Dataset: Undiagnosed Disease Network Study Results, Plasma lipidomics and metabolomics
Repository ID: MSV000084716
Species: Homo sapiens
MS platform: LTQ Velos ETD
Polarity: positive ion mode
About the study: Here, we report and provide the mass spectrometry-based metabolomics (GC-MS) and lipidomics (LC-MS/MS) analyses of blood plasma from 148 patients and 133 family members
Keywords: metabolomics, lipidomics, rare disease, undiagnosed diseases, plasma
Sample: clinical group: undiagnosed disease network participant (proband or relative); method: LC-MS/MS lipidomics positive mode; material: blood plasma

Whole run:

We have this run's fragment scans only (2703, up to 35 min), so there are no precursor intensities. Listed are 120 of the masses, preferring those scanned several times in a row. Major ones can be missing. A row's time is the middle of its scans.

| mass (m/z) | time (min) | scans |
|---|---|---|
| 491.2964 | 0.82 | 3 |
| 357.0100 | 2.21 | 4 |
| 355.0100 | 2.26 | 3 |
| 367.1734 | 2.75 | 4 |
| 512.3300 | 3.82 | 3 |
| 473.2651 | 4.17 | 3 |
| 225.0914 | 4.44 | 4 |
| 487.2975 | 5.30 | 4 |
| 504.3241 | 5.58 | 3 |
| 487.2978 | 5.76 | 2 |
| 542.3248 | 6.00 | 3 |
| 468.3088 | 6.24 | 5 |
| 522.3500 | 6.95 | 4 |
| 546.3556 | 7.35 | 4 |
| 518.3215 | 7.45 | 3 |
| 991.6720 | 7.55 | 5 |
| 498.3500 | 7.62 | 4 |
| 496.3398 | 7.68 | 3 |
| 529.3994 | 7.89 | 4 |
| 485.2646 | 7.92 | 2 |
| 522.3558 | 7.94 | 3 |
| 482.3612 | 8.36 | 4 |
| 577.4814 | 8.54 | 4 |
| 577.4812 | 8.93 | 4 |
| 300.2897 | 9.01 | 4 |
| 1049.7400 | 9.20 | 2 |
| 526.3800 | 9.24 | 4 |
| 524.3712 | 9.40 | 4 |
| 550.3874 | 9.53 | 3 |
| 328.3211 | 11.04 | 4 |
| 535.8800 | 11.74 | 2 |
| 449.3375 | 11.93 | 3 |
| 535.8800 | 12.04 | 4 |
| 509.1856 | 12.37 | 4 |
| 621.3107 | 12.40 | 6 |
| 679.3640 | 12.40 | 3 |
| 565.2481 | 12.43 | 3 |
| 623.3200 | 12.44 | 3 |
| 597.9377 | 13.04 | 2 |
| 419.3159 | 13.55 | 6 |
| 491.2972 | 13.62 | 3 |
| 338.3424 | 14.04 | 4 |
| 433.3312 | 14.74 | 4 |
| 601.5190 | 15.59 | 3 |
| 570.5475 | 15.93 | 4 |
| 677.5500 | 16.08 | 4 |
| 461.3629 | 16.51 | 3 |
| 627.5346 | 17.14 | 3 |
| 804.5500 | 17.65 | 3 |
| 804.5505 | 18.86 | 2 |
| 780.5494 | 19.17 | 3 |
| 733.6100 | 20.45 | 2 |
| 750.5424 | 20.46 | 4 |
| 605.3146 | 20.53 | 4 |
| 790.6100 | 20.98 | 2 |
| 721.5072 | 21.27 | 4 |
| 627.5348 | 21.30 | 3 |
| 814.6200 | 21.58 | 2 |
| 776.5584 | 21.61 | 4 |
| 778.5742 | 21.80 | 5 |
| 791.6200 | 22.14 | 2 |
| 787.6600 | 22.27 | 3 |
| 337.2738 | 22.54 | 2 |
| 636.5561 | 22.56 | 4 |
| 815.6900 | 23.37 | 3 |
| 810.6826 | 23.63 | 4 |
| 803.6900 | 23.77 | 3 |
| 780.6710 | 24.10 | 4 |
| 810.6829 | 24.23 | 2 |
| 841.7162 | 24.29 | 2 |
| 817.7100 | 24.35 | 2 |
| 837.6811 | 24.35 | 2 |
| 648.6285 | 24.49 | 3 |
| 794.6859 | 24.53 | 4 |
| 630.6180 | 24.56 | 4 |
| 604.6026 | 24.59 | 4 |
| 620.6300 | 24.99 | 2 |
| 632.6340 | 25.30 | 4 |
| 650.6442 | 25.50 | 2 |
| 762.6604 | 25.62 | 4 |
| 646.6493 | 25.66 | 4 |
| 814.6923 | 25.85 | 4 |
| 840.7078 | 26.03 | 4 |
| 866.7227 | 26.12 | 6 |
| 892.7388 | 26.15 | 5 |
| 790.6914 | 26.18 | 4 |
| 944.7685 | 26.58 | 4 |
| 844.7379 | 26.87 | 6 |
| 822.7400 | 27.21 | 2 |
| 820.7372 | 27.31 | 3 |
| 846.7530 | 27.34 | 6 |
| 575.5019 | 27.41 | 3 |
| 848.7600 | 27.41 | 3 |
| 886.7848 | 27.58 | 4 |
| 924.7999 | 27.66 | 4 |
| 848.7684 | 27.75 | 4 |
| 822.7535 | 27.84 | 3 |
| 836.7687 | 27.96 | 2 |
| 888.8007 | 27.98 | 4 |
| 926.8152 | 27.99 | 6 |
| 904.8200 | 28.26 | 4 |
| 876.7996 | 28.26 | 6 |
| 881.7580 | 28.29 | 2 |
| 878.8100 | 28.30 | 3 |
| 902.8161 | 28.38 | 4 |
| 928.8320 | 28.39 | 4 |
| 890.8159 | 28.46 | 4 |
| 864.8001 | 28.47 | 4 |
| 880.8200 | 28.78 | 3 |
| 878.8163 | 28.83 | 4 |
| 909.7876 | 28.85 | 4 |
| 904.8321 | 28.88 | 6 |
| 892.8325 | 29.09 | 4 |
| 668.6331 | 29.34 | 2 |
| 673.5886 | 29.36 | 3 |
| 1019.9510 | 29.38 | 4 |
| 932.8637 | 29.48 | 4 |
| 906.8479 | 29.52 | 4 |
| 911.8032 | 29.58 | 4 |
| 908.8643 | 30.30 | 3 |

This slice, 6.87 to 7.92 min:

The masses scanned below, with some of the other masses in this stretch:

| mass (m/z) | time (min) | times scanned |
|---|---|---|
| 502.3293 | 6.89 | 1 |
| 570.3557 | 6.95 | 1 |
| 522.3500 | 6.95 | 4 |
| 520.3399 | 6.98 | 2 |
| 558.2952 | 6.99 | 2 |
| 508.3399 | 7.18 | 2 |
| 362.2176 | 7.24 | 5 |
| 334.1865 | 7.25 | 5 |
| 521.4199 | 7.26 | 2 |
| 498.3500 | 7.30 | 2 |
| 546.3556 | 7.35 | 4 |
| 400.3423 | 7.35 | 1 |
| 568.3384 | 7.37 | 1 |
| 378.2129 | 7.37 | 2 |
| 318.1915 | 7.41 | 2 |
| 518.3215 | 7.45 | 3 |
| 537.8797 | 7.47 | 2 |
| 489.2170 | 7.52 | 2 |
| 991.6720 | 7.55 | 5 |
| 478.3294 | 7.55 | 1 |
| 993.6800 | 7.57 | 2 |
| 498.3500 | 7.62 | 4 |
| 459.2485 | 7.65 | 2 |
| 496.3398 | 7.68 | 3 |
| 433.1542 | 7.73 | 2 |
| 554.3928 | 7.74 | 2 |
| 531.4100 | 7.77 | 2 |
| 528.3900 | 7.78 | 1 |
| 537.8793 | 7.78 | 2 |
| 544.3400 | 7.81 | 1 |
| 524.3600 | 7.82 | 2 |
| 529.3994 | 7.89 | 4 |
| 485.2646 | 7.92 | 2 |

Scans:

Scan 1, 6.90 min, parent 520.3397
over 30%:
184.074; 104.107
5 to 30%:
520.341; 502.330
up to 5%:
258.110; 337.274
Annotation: Level 3: LPC 18:2 | C26H50NO7P | [M+H]+. Double-bond position and branching are not determined.
Peak formulas, by exact mass: 520.341 = precursor; 502.330 = C26H49NO6P+ loss of H2O; 184.074 = C5H15NO4P+; 104.107 = C5H14NO+

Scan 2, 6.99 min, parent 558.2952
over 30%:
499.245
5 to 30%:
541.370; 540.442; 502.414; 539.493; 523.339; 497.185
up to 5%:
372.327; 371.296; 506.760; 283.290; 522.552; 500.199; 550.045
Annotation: Comes out with scan 1, and the two masses fit one molecule, C26H50NO7P, as [M+H]+ there and [M+K]+ here. A weak lead: LPC 18:2, C26H50NO7P, [M+K]+. This ion alone may not settle the call. (p = 0.61).
Peak formulas, by exact mass: 372.327 = C25H42NO+

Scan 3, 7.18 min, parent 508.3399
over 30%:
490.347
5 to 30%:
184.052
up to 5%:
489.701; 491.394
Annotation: Best ion formula, uncertain: C25H51NO7P+. A better scan would help confirm this. Much of the strong signal is not assigned to this ion.

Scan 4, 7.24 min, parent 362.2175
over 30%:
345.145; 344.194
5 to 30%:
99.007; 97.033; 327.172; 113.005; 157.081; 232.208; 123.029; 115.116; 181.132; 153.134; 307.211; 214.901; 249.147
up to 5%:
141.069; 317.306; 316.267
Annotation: Ion formula C17H32NO7+; adduct and structure open. A better scan would help confirm this.

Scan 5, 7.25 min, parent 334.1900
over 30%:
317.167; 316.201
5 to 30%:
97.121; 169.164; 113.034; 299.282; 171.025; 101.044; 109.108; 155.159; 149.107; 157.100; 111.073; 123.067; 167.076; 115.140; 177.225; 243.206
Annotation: By mass alone: 157.100 C12H13+, 149.107 C9H13N2+.

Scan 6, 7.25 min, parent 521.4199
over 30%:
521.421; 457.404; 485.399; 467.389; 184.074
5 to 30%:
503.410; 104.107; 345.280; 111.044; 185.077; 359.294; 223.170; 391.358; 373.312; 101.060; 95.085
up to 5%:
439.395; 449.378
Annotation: Formula only (level 4): ion C32H57O5+; adduct uncertain.
Peak formulas, by exact mass: 521.421 = precursor; 503.410 = C32H55O4+ loss of H2O; 485.399 = C32H53O3+ loss of 2 H2O; 467.389 = C32H51O2+ loss of 3 H2O; 457.404 = C31H53O2+ loss of CH2O2 + H2O; 449.378 = C32H49O+; 439.395 = C31H51O+; 391.358 = C26H47O2+; 373.312 = C25H41O2+; 359.294 = C24H39O2+; 345.280 = C23H37O2+; 223.170 = C14H23O2+; 111.044 = C6H7O2+; 101.060 = C5H9O2+; 95.085 = C7H11+

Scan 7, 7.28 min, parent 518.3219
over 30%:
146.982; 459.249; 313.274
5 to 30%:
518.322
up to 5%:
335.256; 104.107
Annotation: A weak lead: LPC 16:0, C24H50NO7P, [M+Na]+. (p = 0.64).
Peak formulas, by exact mass: 518.322 = precursor; 459.249 = C21H41NaO7P+ loss of C3H9N; 313.274 = C19H37O3+; 146.982 = C2H5NaO4P+

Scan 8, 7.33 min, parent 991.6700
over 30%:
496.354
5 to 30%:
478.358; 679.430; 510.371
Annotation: Best ion formula, uncertain: C48H101N2O14P2+. (p = 0.65).
Peak formulas, by exact mass: 679.430 = C31H69O11P2+; 496.354 = C28H51NO4P+

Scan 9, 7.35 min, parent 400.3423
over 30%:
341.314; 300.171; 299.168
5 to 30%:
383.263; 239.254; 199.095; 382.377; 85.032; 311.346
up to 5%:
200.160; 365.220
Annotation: Best ion formula, uncertain: C23H46NO4+.

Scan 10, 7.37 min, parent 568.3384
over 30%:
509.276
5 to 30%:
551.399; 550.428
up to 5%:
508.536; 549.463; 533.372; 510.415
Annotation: Best ion formula, uncertain: C28H52NNaO7P+. This ion alone may not settle the call. Much of the strong signal is not assigned to this ion.

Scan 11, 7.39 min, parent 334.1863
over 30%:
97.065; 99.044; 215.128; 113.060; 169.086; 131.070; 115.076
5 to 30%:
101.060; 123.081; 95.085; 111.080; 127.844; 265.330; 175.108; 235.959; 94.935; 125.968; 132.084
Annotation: Likely formula C15H24O7 ([M+NH4]+, ion C15H28NO7+). A better scan would help confirm this. (p = 0.75).
Peak formulas, by exact mass: 215.128 = C11H19O4+; 169.086 = C9H13O3+; 131.070 = C6H11O3+; 123.081 = C8H11O+; 115.076 = C6H11O2+; 113.060 = C6H9O2+; 111.080 = C7H11O+; 101.060 = C5H9O2+; 99.044 = C5H7O2+; 97.065 = C6H9O+; 95.085 = C7H11+

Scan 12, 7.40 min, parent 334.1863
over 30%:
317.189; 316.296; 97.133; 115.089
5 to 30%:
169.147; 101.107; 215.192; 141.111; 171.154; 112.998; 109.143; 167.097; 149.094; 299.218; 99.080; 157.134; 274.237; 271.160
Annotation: Ion formula C15H28NO7+; adduct and structure open. A better scan would help confirm this.

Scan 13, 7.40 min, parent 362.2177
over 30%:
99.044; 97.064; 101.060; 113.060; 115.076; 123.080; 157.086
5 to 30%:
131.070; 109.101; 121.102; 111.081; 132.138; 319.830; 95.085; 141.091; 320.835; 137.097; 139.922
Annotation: Likely formula C17H28O7 ([M+NH4]+, ion C17H32NO7+). (p = 0.78).
Peak formulas, by exact mass: 157.086 = C8H13O3+; 141.091 = C8H13O2+; 137.097 = C9H13O+; 131.070 = C6H11O3+; 123.080 = C8H11O+; 121.102 = C9H13+; 115.076 = C6H11O2+; 113.060 = C6H9O2+; 111.081 = C7H11O+; 109.101 = C8H13+; 101.060 = C5H9O2+; 99.044 = C5H7O2+; 97.064 = C6H9O+; 95.085 = C7H11+

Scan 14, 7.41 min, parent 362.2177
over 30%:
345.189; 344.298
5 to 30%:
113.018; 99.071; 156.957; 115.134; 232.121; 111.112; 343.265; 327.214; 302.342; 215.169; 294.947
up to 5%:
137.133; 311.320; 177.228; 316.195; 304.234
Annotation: Likely formula C17H28O7 ([M+NH4]+, ion C17H32NO7+). A better scan would help confirm this. (p = 0.75).
Peak formulas, by exact mass: 345.189 = C17H29O7+ loss of NH3; 137.133 = C10H17+

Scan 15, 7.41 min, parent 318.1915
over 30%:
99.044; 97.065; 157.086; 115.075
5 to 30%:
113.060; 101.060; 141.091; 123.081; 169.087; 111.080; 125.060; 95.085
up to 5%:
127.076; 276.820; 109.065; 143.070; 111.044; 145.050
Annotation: Likely formula C15H24O6 ([M+NH4]+, ion C15H28NO6+). (p = 0.87).
Peak formulas, by exact mass: 169.087 = C9H13O3+; 157.086 = C8H13O3+; 141.091 = C8H13O2+; 127.076 = C7H11O2+; 125.060 = C7H9O2+; 123.081 = C8H11O+; 115.075 = C6H11O2+; 113.060 = C6H9O2+; 111.080 = C7H11O+; 101.060 = C5H9O2+; 99.044 = C5H7O2+; 97.065 = C6H9O+; 95.085 = C7H11+
Structure candidates for C15H24O6 [M+NH4]+, most likely first: CC=COC1C(C2COC(C)(C)O2)OC2OC(C)(C)OC21, p=0.11; something else, p=0.89

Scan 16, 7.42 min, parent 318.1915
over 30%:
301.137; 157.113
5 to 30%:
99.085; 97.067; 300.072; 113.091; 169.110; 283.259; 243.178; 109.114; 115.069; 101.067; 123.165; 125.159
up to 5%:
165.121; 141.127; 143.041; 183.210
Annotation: Ion formula C15H28NO6+; adduct and structure open. A better scan would help confirm this. Much of the strong signal is not assigned to this ion.

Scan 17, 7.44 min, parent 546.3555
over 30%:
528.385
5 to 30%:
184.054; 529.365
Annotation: Ion formula C28H53NO7P+; adduct and structure open. A better scan would help confirm this. Much of the strong signal is not assigned to this ion.

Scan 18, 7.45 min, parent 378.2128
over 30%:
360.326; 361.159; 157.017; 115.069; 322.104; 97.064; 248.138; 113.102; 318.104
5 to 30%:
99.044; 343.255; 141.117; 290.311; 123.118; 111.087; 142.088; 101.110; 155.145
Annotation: Unknown.

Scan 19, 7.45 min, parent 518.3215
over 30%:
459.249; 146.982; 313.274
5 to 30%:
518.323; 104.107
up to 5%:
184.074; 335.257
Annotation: A weak lead: LPC 16:0, C24H50NO7P, [M+Na]+. (p = 0.64).
Peak formulas, by exact mass: 518.323 = precursor; 459.249 = C21H41NaO7P+ loss of C3H9N; 313.274 = C19H37O3+; 146.982 = C2H5NaO4P+; 104.107 = C5H14NO+

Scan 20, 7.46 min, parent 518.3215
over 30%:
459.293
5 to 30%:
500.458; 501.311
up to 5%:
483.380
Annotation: Best ion formula, uncertain: C24H50NNaO7P+. A better scan would help confirm this. Much of the strong signal is not assigned to this ion.

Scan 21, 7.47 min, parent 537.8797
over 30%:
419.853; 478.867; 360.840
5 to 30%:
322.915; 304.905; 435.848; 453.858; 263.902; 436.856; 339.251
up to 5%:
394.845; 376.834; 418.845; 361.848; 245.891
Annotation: Likely inorganic or metal-containing ion. (p = 0.80)

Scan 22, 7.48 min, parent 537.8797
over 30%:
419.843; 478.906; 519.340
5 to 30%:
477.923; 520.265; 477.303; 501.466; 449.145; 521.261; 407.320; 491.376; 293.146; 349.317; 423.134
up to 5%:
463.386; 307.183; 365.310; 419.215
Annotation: Likely inorganic or metal-containing ion. A better scan would help confirm this. (p = 0.78)

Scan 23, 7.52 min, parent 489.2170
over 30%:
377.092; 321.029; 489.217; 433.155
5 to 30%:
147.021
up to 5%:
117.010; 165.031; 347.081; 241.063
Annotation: Precursor loses C4H8 to 433.155. Tentative formulas, best first: C28H35NaO4P+ 0.13.

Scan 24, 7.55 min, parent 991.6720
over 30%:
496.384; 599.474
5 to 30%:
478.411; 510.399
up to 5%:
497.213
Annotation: Ion formula C48H101N2O14P2+; adduct and structure open. A better scan would help confirm this. (p = 0.96).
Peak formulas, by exact mass: 599.474 = C30H68N2O7P+; 478.411 = C26H56NO6+

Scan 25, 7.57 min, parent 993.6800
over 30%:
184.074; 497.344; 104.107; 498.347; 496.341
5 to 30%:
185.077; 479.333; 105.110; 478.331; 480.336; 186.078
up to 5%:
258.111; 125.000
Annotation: Best ion formula, uncertain: C48H101N2O14P2+. The selected precursor is its M+2 isotope peak. (p = 0.64)

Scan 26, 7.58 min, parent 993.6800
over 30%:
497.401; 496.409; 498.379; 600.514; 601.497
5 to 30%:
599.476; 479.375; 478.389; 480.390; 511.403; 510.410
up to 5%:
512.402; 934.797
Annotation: Best ion formula, uncertain: C48H101N2O14P2+. The selected precursor is its M+2 isotope peak. (p = 0.81)

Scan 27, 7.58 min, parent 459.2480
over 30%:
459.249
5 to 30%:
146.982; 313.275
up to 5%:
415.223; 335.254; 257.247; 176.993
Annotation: [M+Na]+ of C21H41O7P; a weak lead is C=COP(=O)(O)OCC(O)COC(=O)CCCCCCCCCCCCCCC or something close to it. (p = 0.51). Likely class: Glycerophospholipids.
Peak formulas, by exact mass: 459.249 = precursor; 313.275 = C19H37O3+; 146.982 = C2H5NaO4P+
Structure candidates for C21H41O7P [M+Na]+, most likely first: C=COP(=O)(O)OCC(O)COC(=O)CCCCCCCCCCCCCCC, p=0.25; CCCCCCCCCCCCCCCC(=O)OCC(O)COP1(=O)OCCO1 (in silico), p=0.10; something else, p=0.65

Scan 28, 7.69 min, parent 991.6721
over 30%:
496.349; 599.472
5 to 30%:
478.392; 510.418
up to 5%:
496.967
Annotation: Ion formula C48H101N2O14P2+; adduct and structure open. A better scan would help confirm this. (p = 0.97)

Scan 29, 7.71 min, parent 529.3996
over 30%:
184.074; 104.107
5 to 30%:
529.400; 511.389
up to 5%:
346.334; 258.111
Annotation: Precursor loses H2O to 511.389. By mass alone: 104.107 C5H14NO+. Tentative formulas, best first: C25H58N2O7P+ 0.09.

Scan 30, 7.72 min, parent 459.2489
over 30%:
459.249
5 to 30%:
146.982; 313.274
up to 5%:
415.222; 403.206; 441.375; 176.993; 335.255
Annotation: [M+Na]+ of C21H41O7P; a weak lead is C=COP(=O)(O)OCC(O)COC(=O)CCCCCCCCCCCCCCC or something close to it. (p = 0.51). Likely class: Glycerophospholipids.
Peak formulas, by exact mass: 459.249 = precursor; 415.222 = C19H37NaO6P+ loss of C2H4O; 313.274 = C19H37O3+; 146.982 = C2H5NaO4P+
Structure candidates for C21H41O7P [M+Na]+, most likely first: C=COP(=O)(O)OCC(O)COC(=O)CCCCCCCCCCCCCCC, p=0.25; CCCCCCCCCCCCCCCC(=O)OCC(O)COP1(=O)OCCO1 (in silico), p=0.10; something else, p=0.65

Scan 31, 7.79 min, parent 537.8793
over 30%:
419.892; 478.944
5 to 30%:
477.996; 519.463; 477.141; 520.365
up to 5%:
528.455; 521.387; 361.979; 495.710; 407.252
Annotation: Likely inorganic or metal-containing ion. A better scan would help confirm this. (p = 0.78)

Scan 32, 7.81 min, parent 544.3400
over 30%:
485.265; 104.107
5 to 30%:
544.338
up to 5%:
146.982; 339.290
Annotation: Probably LPC 18:1, C26H52NO7P, as [M+Na]+. This ion alone may not settle the call. (p = 0.83).
Peak formulas, by exact mass: 544.338 = precursor; 485.265 = C23H43NaO7P+ loss of C3H9N; 146.982 = C2H5NaO4P+; 104.107 = C5H14NO+

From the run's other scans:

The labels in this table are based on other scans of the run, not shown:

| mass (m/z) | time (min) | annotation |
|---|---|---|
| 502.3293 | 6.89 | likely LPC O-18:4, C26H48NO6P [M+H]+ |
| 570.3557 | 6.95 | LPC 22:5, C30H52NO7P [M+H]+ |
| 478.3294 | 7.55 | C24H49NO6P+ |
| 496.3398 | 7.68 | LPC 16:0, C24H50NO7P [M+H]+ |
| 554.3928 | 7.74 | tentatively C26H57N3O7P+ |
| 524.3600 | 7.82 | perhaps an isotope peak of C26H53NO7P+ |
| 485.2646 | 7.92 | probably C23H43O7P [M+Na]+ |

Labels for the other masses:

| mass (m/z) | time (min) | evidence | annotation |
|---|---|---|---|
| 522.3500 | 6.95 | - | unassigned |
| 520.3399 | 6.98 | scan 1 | LPC 18:2, C26H50NO7P [M+H]+ |
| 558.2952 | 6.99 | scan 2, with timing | probably [M+K]+ of the molecule that gives 520.3399 (LPC 18:2) |
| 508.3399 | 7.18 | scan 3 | tentatively C25H51NO7P+ (the spectrum may be mixed) |
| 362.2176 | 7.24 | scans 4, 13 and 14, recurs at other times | probably C17H28O7 [M+NH4]+ (perhaps background, or a peak's tail) |
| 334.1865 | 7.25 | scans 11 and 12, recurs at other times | probably C15H24O7 [M+NH4]+ (perhaps background, or a peak's tail) |
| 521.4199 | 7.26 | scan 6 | C32H57O5+ |
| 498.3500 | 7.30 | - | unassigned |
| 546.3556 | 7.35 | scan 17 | probably C28H53NO7P+ (the spectrum may be mixed) |
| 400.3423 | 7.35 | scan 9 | tentatively C23H46NO4+ |
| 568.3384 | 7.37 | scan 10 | tentatively C28H52NNaO7P+ (the spectrum may be mixed) |
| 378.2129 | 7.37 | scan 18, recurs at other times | unassigned (perhaps background, or a peak's tail) |
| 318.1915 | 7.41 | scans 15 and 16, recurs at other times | probably C15H24O6 [M+NH4]+ (perhaps background, or a peak's tail) |
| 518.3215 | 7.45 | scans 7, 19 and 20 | tentatively LPC 16:0, C24H50NO7P [M+Na]+ |
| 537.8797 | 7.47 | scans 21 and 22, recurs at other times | probably an inorganic or metal-containing ion (perhaps background, or a peak's tail) |
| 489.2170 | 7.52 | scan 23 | unassigned |
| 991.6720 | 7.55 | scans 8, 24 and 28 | tentatively C48H101N2O14P2+ |
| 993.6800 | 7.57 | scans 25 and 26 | perhaps an isotope peak of C48H101N2O14P2+ |
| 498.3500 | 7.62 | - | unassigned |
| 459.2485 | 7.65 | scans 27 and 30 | tentatively C=COP(=O)(O)OCC(O)COC(=O)CCCCCCCCCCCCCCC or an isomer, C21H41O7P [M+Na]+ |
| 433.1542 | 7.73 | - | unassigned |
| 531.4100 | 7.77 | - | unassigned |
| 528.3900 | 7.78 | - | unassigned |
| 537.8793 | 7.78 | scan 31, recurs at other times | probably an inorganic or metal-containing ion (perhaps background, or a peak's tail) |
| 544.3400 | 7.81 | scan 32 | likely LPC 18:1, C26H52NO7P [M+Na]+ |
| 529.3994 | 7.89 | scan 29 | unassigned |

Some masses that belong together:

- At 6.98 min, 2 masses probably come from one molecule, LPC 18:2 (C26H50NO7P): 520.3399 [M+H]+ and 558.2952 [M+K]+.